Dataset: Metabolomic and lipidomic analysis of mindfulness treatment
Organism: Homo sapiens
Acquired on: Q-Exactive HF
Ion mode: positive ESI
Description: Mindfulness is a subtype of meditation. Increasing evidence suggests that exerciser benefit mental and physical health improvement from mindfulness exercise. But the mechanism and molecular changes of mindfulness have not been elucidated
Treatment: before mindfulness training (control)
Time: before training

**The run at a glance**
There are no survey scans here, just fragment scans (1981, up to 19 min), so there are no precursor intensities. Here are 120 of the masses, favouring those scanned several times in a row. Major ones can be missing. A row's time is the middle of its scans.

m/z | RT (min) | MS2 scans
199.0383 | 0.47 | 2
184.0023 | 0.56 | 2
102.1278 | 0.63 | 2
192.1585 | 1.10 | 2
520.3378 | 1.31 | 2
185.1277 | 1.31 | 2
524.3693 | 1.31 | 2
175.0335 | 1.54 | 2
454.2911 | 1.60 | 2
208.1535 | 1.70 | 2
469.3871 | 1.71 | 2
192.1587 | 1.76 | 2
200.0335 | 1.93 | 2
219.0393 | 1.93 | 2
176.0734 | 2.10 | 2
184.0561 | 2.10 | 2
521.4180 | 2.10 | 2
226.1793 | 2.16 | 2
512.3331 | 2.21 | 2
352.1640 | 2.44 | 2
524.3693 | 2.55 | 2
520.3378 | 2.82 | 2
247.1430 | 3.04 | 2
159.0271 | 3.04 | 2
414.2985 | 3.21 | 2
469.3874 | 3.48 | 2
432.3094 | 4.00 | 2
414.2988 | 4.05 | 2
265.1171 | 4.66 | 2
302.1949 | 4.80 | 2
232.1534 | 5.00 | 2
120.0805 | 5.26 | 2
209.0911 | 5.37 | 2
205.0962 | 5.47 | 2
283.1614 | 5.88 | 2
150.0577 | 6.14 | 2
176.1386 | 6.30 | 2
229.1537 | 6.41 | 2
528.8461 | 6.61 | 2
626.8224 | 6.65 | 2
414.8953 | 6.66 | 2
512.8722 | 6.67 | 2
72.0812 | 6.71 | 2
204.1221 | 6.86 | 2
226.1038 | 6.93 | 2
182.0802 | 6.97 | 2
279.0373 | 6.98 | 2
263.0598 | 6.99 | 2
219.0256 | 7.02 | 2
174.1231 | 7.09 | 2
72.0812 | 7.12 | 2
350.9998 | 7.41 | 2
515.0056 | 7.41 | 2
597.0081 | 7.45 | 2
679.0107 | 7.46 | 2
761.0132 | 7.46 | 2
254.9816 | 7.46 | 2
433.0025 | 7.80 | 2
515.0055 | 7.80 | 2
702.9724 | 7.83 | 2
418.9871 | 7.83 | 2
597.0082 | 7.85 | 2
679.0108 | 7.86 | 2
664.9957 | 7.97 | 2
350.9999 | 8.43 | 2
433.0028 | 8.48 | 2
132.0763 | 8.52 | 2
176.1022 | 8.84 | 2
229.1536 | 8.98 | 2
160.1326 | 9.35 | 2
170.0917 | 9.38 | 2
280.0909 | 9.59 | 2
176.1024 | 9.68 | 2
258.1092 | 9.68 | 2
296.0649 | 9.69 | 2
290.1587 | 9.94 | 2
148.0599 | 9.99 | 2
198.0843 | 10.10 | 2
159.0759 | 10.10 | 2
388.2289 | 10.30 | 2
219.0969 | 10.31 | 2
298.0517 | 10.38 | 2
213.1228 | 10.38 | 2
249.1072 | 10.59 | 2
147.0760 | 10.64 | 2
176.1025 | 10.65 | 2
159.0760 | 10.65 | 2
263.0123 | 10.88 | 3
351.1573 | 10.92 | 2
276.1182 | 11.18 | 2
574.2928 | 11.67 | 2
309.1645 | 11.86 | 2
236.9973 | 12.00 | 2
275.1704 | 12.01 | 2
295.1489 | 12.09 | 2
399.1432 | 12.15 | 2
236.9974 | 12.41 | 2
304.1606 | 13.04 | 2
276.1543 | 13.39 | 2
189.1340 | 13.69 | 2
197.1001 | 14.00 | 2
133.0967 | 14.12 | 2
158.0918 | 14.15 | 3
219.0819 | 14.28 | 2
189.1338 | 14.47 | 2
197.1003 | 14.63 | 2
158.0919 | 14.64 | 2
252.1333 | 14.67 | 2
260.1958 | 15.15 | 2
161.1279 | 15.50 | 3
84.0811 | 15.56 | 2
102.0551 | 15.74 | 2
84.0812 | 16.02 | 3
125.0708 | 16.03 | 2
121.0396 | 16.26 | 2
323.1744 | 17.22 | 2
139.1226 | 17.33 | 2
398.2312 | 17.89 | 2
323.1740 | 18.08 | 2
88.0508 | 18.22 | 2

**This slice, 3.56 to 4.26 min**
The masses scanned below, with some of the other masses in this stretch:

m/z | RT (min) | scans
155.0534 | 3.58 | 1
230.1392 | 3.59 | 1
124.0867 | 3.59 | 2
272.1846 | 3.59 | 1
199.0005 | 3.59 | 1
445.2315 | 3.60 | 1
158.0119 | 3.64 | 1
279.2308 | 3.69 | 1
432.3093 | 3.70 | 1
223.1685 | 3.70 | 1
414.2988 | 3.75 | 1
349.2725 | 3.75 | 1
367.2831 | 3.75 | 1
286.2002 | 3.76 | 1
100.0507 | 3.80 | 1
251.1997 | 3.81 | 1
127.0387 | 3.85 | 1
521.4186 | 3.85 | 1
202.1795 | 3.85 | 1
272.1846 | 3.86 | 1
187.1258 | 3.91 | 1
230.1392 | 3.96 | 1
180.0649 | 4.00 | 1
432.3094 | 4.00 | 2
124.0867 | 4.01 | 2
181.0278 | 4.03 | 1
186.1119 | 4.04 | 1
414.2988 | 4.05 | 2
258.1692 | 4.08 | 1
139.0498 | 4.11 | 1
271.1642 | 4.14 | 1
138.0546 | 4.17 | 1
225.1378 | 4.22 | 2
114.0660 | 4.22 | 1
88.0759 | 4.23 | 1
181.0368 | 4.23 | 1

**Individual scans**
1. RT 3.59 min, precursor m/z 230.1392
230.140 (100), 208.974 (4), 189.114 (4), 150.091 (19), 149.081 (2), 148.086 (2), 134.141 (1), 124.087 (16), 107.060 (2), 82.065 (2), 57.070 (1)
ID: Tentative composition C12H16N5+.
Peak formulas, by exact mass:
- 230.140 C12H16N5+ (precursor)
- 189.114 C10H13N4+ (C2H3N lost)
- 149.081 C7H9N4+ (C5H7N lost)
- 148.086 C8H10N3+ (C4H6N2 lost)
- 124.087 C6H10N3+ (C6H6N2 lost)
- 107.060 C6H7N2+ (C6H9N3 lost)
- 82.065 C5H8N+ (C7H8N4 lost)
- 57.070 C4H9+ (C8H7N5 lost)

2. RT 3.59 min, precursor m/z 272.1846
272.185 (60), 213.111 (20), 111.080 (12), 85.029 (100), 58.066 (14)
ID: Lipid: CAR 7:1 (C14H25NO4, [M+H]+).
Peak formulas, by exact mass:
- 272.185 C14H26NO4+ (precursor)
- 213.111 C11H17O4+ (C3H9N lost)
- 111.080 C7H11O+ (C7H15NO3 lost)
- 85.029 C4H5O2+ (C10H21NO2 lost)
- 58.066 C3H8N+

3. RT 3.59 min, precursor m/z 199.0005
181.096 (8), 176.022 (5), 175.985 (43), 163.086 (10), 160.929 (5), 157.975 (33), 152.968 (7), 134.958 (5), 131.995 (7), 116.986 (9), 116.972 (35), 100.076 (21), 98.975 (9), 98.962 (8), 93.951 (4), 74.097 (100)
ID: Likely inorganic or metal-containing ion.

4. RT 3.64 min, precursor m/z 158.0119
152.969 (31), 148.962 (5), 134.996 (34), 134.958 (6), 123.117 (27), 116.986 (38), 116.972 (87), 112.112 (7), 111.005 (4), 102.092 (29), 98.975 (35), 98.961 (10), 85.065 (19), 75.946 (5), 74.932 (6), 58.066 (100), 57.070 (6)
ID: Likely inorganic or metal-containing ion.

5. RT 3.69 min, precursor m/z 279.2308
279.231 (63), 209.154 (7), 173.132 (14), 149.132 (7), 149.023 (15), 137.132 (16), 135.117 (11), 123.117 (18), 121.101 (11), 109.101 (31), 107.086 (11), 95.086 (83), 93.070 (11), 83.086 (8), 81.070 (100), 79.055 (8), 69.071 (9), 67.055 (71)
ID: Ion formula C18H31O2+; adduct and structure open. Likely class: Fatty Acyls.
Peak formulas, by exact mass:
- 279.231 C18H31O2+ (precursor)
- 209.154 C13H21O2+ (C5H10 lost)
- 149.132 C11H17+ (C7H14O2 lost)
- 137.132 C10H17+ (C8H14O2 lost)
- 135.117 C10H15+ (C8H16O2 lost)
- 123.117 C9H15+ (C9H16O2 lost)
- 121.101 C9H13+ (C9H18O2 lost)
- 109.101 C8H13+ (C10H18O2 lost)
- 107.086 C8H11+ (C10H20O2 lost)
- 95.086 C7H11+ (C11H20O2 lost)
- 93.070 C7H9+ (C11H22O2 lost)
- 83.086 C6H11+ (C12H20O2 lost)
- 81.070 C6H9+ (C12H22O2 lost)
- 79.055 C6H7+
- 69.071 C5H9+
- 67.055 C5H7+

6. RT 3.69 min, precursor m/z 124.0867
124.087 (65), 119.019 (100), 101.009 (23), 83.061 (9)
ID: Tentative composition C6H10N3+. Possibly formed in the source. Much of the strong signal is not assigned to this ion.

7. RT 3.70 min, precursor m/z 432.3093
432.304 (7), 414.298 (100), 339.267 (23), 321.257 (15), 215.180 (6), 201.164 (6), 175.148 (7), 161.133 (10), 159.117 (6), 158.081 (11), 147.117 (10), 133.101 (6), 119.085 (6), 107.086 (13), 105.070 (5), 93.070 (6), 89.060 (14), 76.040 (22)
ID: Ion formula C26H42NO4+; adduct and structure open.

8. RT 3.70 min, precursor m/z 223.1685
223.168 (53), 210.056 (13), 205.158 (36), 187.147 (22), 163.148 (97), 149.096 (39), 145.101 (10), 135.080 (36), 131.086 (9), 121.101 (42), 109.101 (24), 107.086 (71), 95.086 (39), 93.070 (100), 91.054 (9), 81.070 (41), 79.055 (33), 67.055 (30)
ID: Ion formula C14H23O2+; adduct and structure open.
Peak formulas, by exact mass:
- 205.158 C14H21O+ (H2O lost)
- 163.148 C12H19+ (C2H4O2 lost)
- 149.096 C10H13O+ (C4H10O lost)
- 145.101 C11H13+
- 135.080 C9H11O+ (C5H12O lost)
- 121.101 C9H13+ (C5H10O2 lost)
- 109.101 C8H13+ (C6H10O2 lost)
- 107.086 C8H11+ (C6H12O2 lost)
- 95.086 C7H11+ (C7H12O2 lost)
- 93.070 C7H9+ (C7H14O2 lost)
- 91.054 C7H7+ (C7H16O2 lost)
- 81.070 C6H9+ (C8H14O2 lost)
- 79.055 C6H7+ (C8H16O2 lost)
- 67.055 C5H7+ (C9H16O2 lost)

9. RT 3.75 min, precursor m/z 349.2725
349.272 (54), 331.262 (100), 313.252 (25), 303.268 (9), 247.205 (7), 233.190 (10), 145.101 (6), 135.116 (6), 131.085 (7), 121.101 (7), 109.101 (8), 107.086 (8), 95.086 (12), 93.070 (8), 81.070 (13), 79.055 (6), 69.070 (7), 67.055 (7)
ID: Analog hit: FA 18:2;O3 | [M+H-2H2O]+ | delta +56.0626 | +C4H8. That gives C22H37O3+. Reads as C4H8 more (longer chain). Treat the relationship as a lead only.
Peak formulas, by exact mass:
- 349.272 C22H37O3+ (precursor)
- 331.262 C22H35O2+ (H2O lost)
- 313.252 C22H33O+ (2 H2O lost)
- 303.268 C21H35O+ (CH2O2 lost)
- 247.205 C17H27O+ (C5H10O2 lost)
- 145.101 C11H13+
- 135.116 C10H15+
- 131.085 C10H11+
- 121.101 C9H13+
- 109.101 C8H13+
- 107.086 C8H11+
- 95.086 C7H11+
- 93.070 C7H9+
- 81.070 C6H9+
- 79.055 C6H7+
- 69.070 C5H9+
- 67.055 C5H7+

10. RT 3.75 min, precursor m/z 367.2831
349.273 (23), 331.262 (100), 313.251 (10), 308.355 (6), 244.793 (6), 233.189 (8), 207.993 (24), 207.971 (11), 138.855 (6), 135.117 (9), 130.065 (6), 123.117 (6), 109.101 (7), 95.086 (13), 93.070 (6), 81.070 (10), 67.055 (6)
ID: Ion formula C22H39O4+; adduct and structure open.
Chance of each structure:
- CC(O)C1(O)CCC2C3CCC4(C)CC(O)CCC4(C)C3C(O)CC21C as [M+H]+ (0.07)
- 17,20-dimethyl Prostaglandin F1-alpha, CCCCC(C)CC(O)C=CC1C(O)CC(O)C1CCCCCCC(=O)O as [M+H-H2O]+ (0.04)
- something else (0.89)
Peak formulas, by exact mass:
- 349.273 C22H37O3+ (H2O lost)
- 331.262 C22H35O2+ (2 H2O lost)
- 135.117 C10H15+
- 123.117 C9H15+
- 109.101 C8H13+
- 95.086 C7H11+
- 93.070 C7H9+
- 81.070 C6H9+
- 67.055 C5H7+

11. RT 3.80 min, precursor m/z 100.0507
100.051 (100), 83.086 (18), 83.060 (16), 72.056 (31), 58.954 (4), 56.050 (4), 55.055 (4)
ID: Neutral losses: CO to 72.056. Formula: undetermined. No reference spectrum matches.

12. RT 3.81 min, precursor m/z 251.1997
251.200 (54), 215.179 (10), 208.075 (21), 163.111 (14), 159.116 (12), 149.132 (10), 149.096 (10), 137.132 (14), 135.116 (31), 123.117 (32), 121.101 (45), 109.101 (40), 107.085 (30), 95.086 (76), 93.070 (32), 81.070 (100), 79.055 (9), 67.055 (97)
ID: Ion formula C16H27O2+; adduct and structure open. Likely class: Fatty Acyls.
Peak formulas, by exact mass:
- 251.200 C16H27O2+ (precursor)
- 215.179 C16H23+ (2 H2O lost)
- 163.111 C11H15O+ (C5H12O lost)
- 149.132 C11H17+ (C5H10O2 lost)
- 149.096 C10H13O+ (C6H14O lost)
- 137.132 C10H17+ (C6H10O2 lost)
- 135.116 C10H15+ (C6H12O2 lost)
- 123.117 C9H15+ (C7H12O2 lost)
- 121.101 C9H13+ (C7H14O2 lost)
- 109.101 C8H13+ (C8H14O2 lost)
- 107.085 C8H11+ (C8H16O2 lost)
- 95.086 C7H11+ (C9H16O2 lost)
- 93.070 C7H9+ (C9H18O2 lost)
- 81.070 C6H9+ (C10H18O2 lost)
- 79.055 C6H7+ (C10H20O2 lost)
- 67.055 C5H7+ (C11H20O2 lost)

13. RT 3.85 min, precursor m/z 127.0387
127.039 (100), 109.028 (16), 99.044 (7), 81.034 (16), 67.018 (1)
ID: Ion formula C6H7O3+; adduct and structure open.
Peak formulas, by exact mass:
- 127.039 C6H7O3+ (precursor)
- 109.028 C6H5O2+ (H2O lost)
- 99.044 C5H7O2+ (CO lost)
- 81.034 C5H5O+ (CH2O2 lost)
- 67.018 C4H3O+ (C2H4O2 lost)

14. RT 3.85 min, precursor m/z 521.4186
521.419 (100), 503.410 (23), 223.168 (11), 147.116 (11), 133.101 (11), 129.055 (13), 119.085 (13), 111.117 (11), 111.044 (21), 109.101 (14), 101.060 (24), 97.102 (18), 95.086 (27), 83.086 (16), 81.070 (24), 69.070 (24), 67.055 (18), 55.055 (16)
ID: Tentative composition C32H57O5+. A better scan would help confirm this.
Peak formulas, by exact mass:
- 521.419 C32H57O5+ (precursor)
- 503.410 C32H55O4+ (H2O lost)
- 223.168 C14H23O2+
- 147.116 C11H15+
- 133.101 C10H13+
- 129.055 C6H9O3+
- 119.085 C9H11+
- 111.117 C8H15+
- 111.044 C6H7O2+
- 109.101 C8H13+
- 101.060 C5H9O2+
- 97.102 C7H13+
- 95.086 C7H11+
- 83.086 C6H11+
- 81.070 C6H9+
- 69.070 C5H9+
- 67.055 C5H7+
- 55.055 C4H7+

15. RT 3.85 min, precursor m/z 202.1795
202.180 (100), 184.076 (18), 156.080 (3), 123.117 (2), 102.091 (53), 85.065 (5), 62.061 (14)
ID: Low-mass fragments fit 102.091 C5H12NO+, 85.065 C5H9O+. Formula: undetermined. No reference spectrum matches.

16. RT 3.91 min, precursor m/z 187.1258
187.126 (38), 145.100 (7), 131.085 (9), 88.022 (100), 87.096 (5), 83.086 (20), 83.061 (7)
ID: [M+H]+ of C9H18N2S; a weak lead is 3-cyclohexyl-1,1-dimethylthiourea, CN(C)C(=S)NC1CCCCC1 or something close to it.
Chance of each structure for C9H18N2S [M+H]+:
- 3-cyclohexyl-1,1-dimethylthiourea, CN(C)C(=S)NC1CCCCC1 (0.45)
- something else (0.55)
Peak formulas, by exact mass:
- 187.126 C9H19N2S+ (precursor)
- 88.022 C3H6NS+ (C6H13N lost)
- 83.086 C6H11+ (C3H8N2S lost)
- 83.061 C4H7N2+ (C5H12S lost)

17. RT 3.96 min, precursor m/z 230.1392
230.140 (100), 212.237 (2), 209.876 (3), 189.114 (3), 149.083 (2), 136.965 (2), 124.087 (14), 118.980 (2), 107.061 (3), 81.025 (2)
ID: Tentative composition C12H16N5+.
Peak formulas, by exact mass:
- 230.140 C12H16N5+ (precursor)
- 189.114 C10H13N4+ (C2H3N lost)
- 149.083 C7H9N4+ (C5H7N lost)
- 124.087 C6H10N3+ (C6H6N2 lost)
- 107.061 C6H7N2+ (C6H9N3 lost)

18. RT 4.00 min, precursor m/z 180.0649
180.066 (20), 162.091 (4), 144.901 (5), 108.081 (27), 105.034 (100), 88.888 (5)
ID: Ion C9H10NO3+, likely [M+H]+ of C9H9NO3; structure open.
Chance of each structure for C9H9NO3 [M+H]+:
- Hippuric acid, O=C(O)CNC(=O)c1ccccc1 (0.44)
- O=C(O)CNC=C1C=CC=CC1=O (0.04)
- something else (0.52)
Peak formulas, by exact mass:
- 180.066 C9H10NO3+ (precursor)
- 108.081 C7H10N+ (C2O3 lost)
- 105.034 C7H5O+ (C2H5NO2 lost)

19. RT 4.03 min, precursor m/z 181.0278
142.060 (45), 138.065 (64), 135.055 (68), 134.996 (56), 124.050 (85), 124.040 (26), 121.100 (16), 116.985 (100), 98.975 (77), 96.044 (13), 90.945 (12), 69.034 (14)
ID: Likely inorganic or metal-containing ion. A better scan would help confirm this.

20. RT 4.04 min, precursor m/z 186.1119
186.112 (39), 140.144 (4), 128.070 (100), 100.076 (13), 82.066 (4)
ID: Ion C9H16NO3+, likely [M+H]+ of C9H15NO3; structure open. Likely class: Carboxylic acids and derivatives.
Peak formulas, by exact mass:
- 186.112 C9H16NO3+ (precursor)
- 128.070 C6H10NO2+ (C3H6O lost)
- 100.076 C5H10NO+ (C4H6O2 lost)
- 82.066 C5H8N+ (C4H8O3 lost)

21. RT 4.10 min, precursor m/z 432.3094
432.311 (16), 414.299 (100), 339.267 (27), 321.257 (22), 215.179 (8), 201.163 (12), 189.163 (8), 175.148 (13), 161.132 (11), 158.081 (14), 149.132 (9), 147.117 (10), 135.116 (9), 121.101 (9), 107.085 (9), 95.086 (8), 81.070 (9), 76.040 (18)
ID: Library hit: Glycoursodeoxycholic acid; C26H43NO5; [M+H-H2O]+; OC1CC2CC(O)CCC2(C)C2CCC3(C)C(C(C)CCC(=O)NCC(=O)O)CCC3C12. Compound class: Steroids and steroid derivatives.
Peak formulas, by exact mass:
- 432.311 C26H42NO4+ (precursor)
- 414.299 C26H40NO3+ (H2O lost)
- 339.267 C24H35O+ (C2H7NO3 lost)
- 321.257 C24H33+
- 215.179 C16H23+
- 201.163 C15H21+
- 189.163 C14H21+
- 175.148 C13H19+
- 161.132 C12H17+
- 158.081 C7H12NO3+
- 149.132 C11H17+
- 147.117 C11H15+
- 135.116 C10H15+
- 121.101 C9H13+
- 107.085 C8H11+
- 95.086 C7H11+
- 81.070 C6H9+
- 76.040 C2H6NO2+

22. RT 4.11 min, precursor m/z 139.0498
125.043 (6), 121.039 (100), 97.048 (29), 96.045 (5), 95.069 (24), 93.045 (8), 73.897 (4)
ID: Neutral losses: H2O to 121.039. Formula candidates: C6H7N2O2+ 0.94. The first would be C6H6N2O2 as [M+H]+. If C6H7N2O2+: fragments: 121.039 C6H5N2O+, 96.045 C5H6NO+, 93.045 C5H5N2+. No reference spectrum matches.

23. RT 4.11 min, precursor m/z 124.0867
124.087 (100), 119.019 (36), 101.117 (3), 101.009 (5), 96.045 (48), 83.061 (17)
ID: Tentative composition C6H10N3+.

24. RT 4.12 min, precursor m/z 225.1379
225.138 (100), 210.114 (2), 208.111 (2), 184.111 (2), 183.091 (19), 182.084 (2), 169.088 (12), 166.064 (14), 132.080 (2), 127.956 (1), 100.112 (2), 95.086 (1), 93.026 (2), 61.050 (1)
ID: Ion C15H17N2+, likely [M+H]+ of C15H16N2; structure open.
Peak formulas, by exact mass:
- 225.138 C15H17N2+ (precursor)
- 208.111 C15H14N+ (NH3 lost)
- 184.111 C13H14N+ (C2H3N lost)
- 183.091 C12H11N2+ (C3H6 lost)
- 169.088 C12H11N+•
- 166.064 C12H8N+ (C3H9N lost)
- 132.080 C9H10N+ (C6H7N lost)
- 95.086 C7H11+ (C8H6N2 lost)

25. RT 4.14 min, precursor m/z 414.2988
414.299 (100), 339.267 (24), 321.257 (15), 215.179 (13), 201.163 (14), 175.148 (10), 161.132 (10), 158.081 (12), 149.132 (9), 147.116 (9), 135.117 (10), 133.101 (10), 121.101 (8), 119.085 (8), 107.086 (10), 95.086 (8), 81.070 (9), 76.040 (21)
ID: Appears at about the same time as scan 21, and the two masses fit one molecule, C26H43NO5, as [M+H-H2O]+ there and [M+H-2H2O]+ here. That would make the ion C26H40NO3+.
Peak formulas, by exact mass:
- 414.299 C26H40NO3+ (precursor)
- 339.267 C24H35O+ (C2H5NO2 lost)
- 321.257 C24H33+ (C2H7NO3 lost)
- 215.179 C16H23+ (C10H17NO3 lost)
- 201.163 C15H21+
- 175.148 C13H19+
- 161.132 C12H17+
- 158.081 C7H12NO3+
- 149.132 C11H17+
- 147.116 C11H15+
- 135.117 C10H15+
- 133.101 C10H13+
- 121.101 C9H13+
- 119.085 C9H11+
- 107.086 C8H11+
- 95.086 C7H11+
- 81.070 C6H9+
- 76.040 C2H6NO2+

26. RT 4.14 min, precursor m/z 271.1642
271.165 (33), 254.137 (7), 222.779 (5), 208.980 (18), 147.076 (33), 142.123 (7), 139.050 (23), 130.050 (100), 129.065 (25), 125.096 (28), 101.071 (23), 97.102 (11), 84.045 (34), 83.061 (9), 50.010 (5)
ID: Ion C13H23N2O4+, likely [M+H]+ of C13H22N2O4; structure open. Likely class: Carboxylic acids and derivatives.
Peak formulas, by exact mass:
- 271.165 C13H23N2O4+ (precursor)
- 147.076 C5H11N2O3+ (C8H12O lost)
- 142.123 C8H16NO+ (C5H7NO3 lost)
- 139.050 C6H7N2O2+ (C7H16O2 lost)
- 130.050 C5H8NO3+ (C8H15NO lost)
- 129.065 C5H9N2O2+ (C8H14O2 lost)
- 125.096 C8H13O+ (C5H10N2O3 lost)
- 101.071 C4H9N2O+ (C9H14O3 lost)
- 97.102 C7H13+ (C6H10N2O4 lost)
- 84.045 C4H6NO+ (C9H17NO3 lost)
- 83.061 C4H7N2+ (C9H16O4 lost)

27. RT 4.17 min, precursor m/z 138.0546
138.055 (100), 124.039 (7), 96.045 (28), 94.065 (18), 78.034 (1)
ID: Level 2: Homarine | C7H7NO2 | [M+H]+ | O=C([O-])c1cccc[n+]1C. Belongs to Pyridines and derivatives.
Peak formulas, by exact mass:
- 138.055 C7H8NO2+ (precursor)
- 124.039 C6H6NO2+ (CH2 lost)
- 96.045 C5H6NO+ (C2H2O lost)
- 94.065 C6H8N+ (CO2 lost)
- 78.034 C5H4N+ (C2H4O2 lost)

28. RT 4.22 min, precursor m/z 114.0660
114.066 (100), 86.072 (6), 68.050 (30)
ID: Ion formula C4H8N3O+; adduct and structure open. A better scan would help confirm this.

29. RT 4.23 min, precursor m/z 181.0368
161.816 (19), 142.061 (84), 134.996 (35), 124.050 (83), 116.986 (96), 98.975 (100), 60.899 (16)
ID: Neutral losses: C2H6O to 134.996. Formula: undetermined. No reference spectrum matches.

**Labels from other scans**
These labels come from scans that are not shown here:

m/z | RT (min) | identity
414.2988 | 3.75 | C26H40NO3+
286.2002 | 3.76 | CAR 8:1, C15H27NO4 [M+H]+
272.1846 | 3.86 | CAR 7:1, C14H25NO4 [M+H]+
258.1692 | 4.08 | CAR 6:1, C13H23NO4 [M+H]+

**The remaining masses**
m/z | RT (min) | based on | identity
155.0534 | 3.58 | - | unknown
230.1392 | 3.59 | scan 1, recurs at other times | tentatively C12H16N5+ (perhaps background, or a peak's tail)
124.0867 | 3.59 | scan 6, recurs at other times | tentatively C6H10N3+ (the spectrum may be mixed) (perhaps background, or a peak's tail)
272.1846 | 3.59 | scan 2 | CAR 7:1, C14H25NO4 [M+H]+
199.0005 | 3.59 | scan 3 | probably an inorganic or metal-containing ion
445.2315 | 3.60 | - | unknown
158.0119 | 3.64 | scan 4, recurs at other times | probably an inorganic or metal-containing ion (perhaps background, or a peak's tail)
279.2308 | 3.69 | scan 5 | C18H31O2+
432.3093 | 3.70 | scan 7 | probably C26H42NO4+
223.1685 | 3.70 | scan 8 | C14H23O2+
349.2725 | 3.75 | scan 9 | C22H37O3+
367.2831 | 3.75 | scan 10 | C22H39O4+
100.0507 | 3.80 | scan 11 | unknown
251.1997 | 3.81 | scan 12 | C16H27O2+
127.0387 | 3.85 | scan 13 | C6H7O3+
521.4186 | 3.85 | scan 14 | tentatively C32H57O5+
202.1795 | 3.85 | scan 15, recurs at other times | unknown (perhaps background, or a peak's tail)
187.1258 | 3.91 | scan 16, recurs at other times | tentatively 3-cyclohexyl-1,1-dimethylthiourea or an isomer, C9H18N2S [M+H]+ (perhaps background, or a peak's tail)
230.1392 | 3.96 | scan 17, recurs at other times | tentatively C12H16N5+ (perhaps background, or a peak's tail)
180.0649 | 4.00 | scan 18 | probably C9H9NO3 [M+H]+
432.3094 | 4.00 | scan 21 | putatively Glycoursodeoxycholic acid, C26H43NO5 [M+H-H2O]+
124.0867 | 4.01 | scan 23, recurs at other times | tentatively C6H10N3+ (perhaps background, or a peak's tail)
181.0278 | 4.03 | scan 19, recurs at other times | probably an inorganic or metal-containing ion (perhaps background, or a peak's tail)
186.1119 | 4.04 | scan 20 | probably C9H15NO3 [M+H]+
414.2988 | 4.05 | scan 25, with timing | probably [M+H-2H2O]+ of the molecule that gives 432.3094 (putatively Glycoursodeoxycholic acid)
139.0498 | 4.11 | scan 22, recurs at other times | unknown (perhaps background, or a peak's tail)
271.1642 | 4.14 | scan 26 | probably C13H22N2O4 [M+H]+
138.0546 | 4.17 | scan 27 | putatively Homarine, C7H7NO2 [M+H]+
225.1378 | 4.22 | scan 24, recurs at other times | probably C15H16N2 [M+H]+ (perhaps background, or a peak's tail)
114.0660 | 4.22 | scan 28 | probably C4H8N3O+
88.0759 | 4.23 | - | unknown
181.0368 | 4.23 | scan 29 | unknown

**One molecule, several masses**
- At 4.00 min, 2 masses probably come from one molecule, putatively Glycoursodeoxycholic acid (C26H43NO5): 432.3094 [M+H-H2O]+ and 414.2988 [M+H-2H2O]+.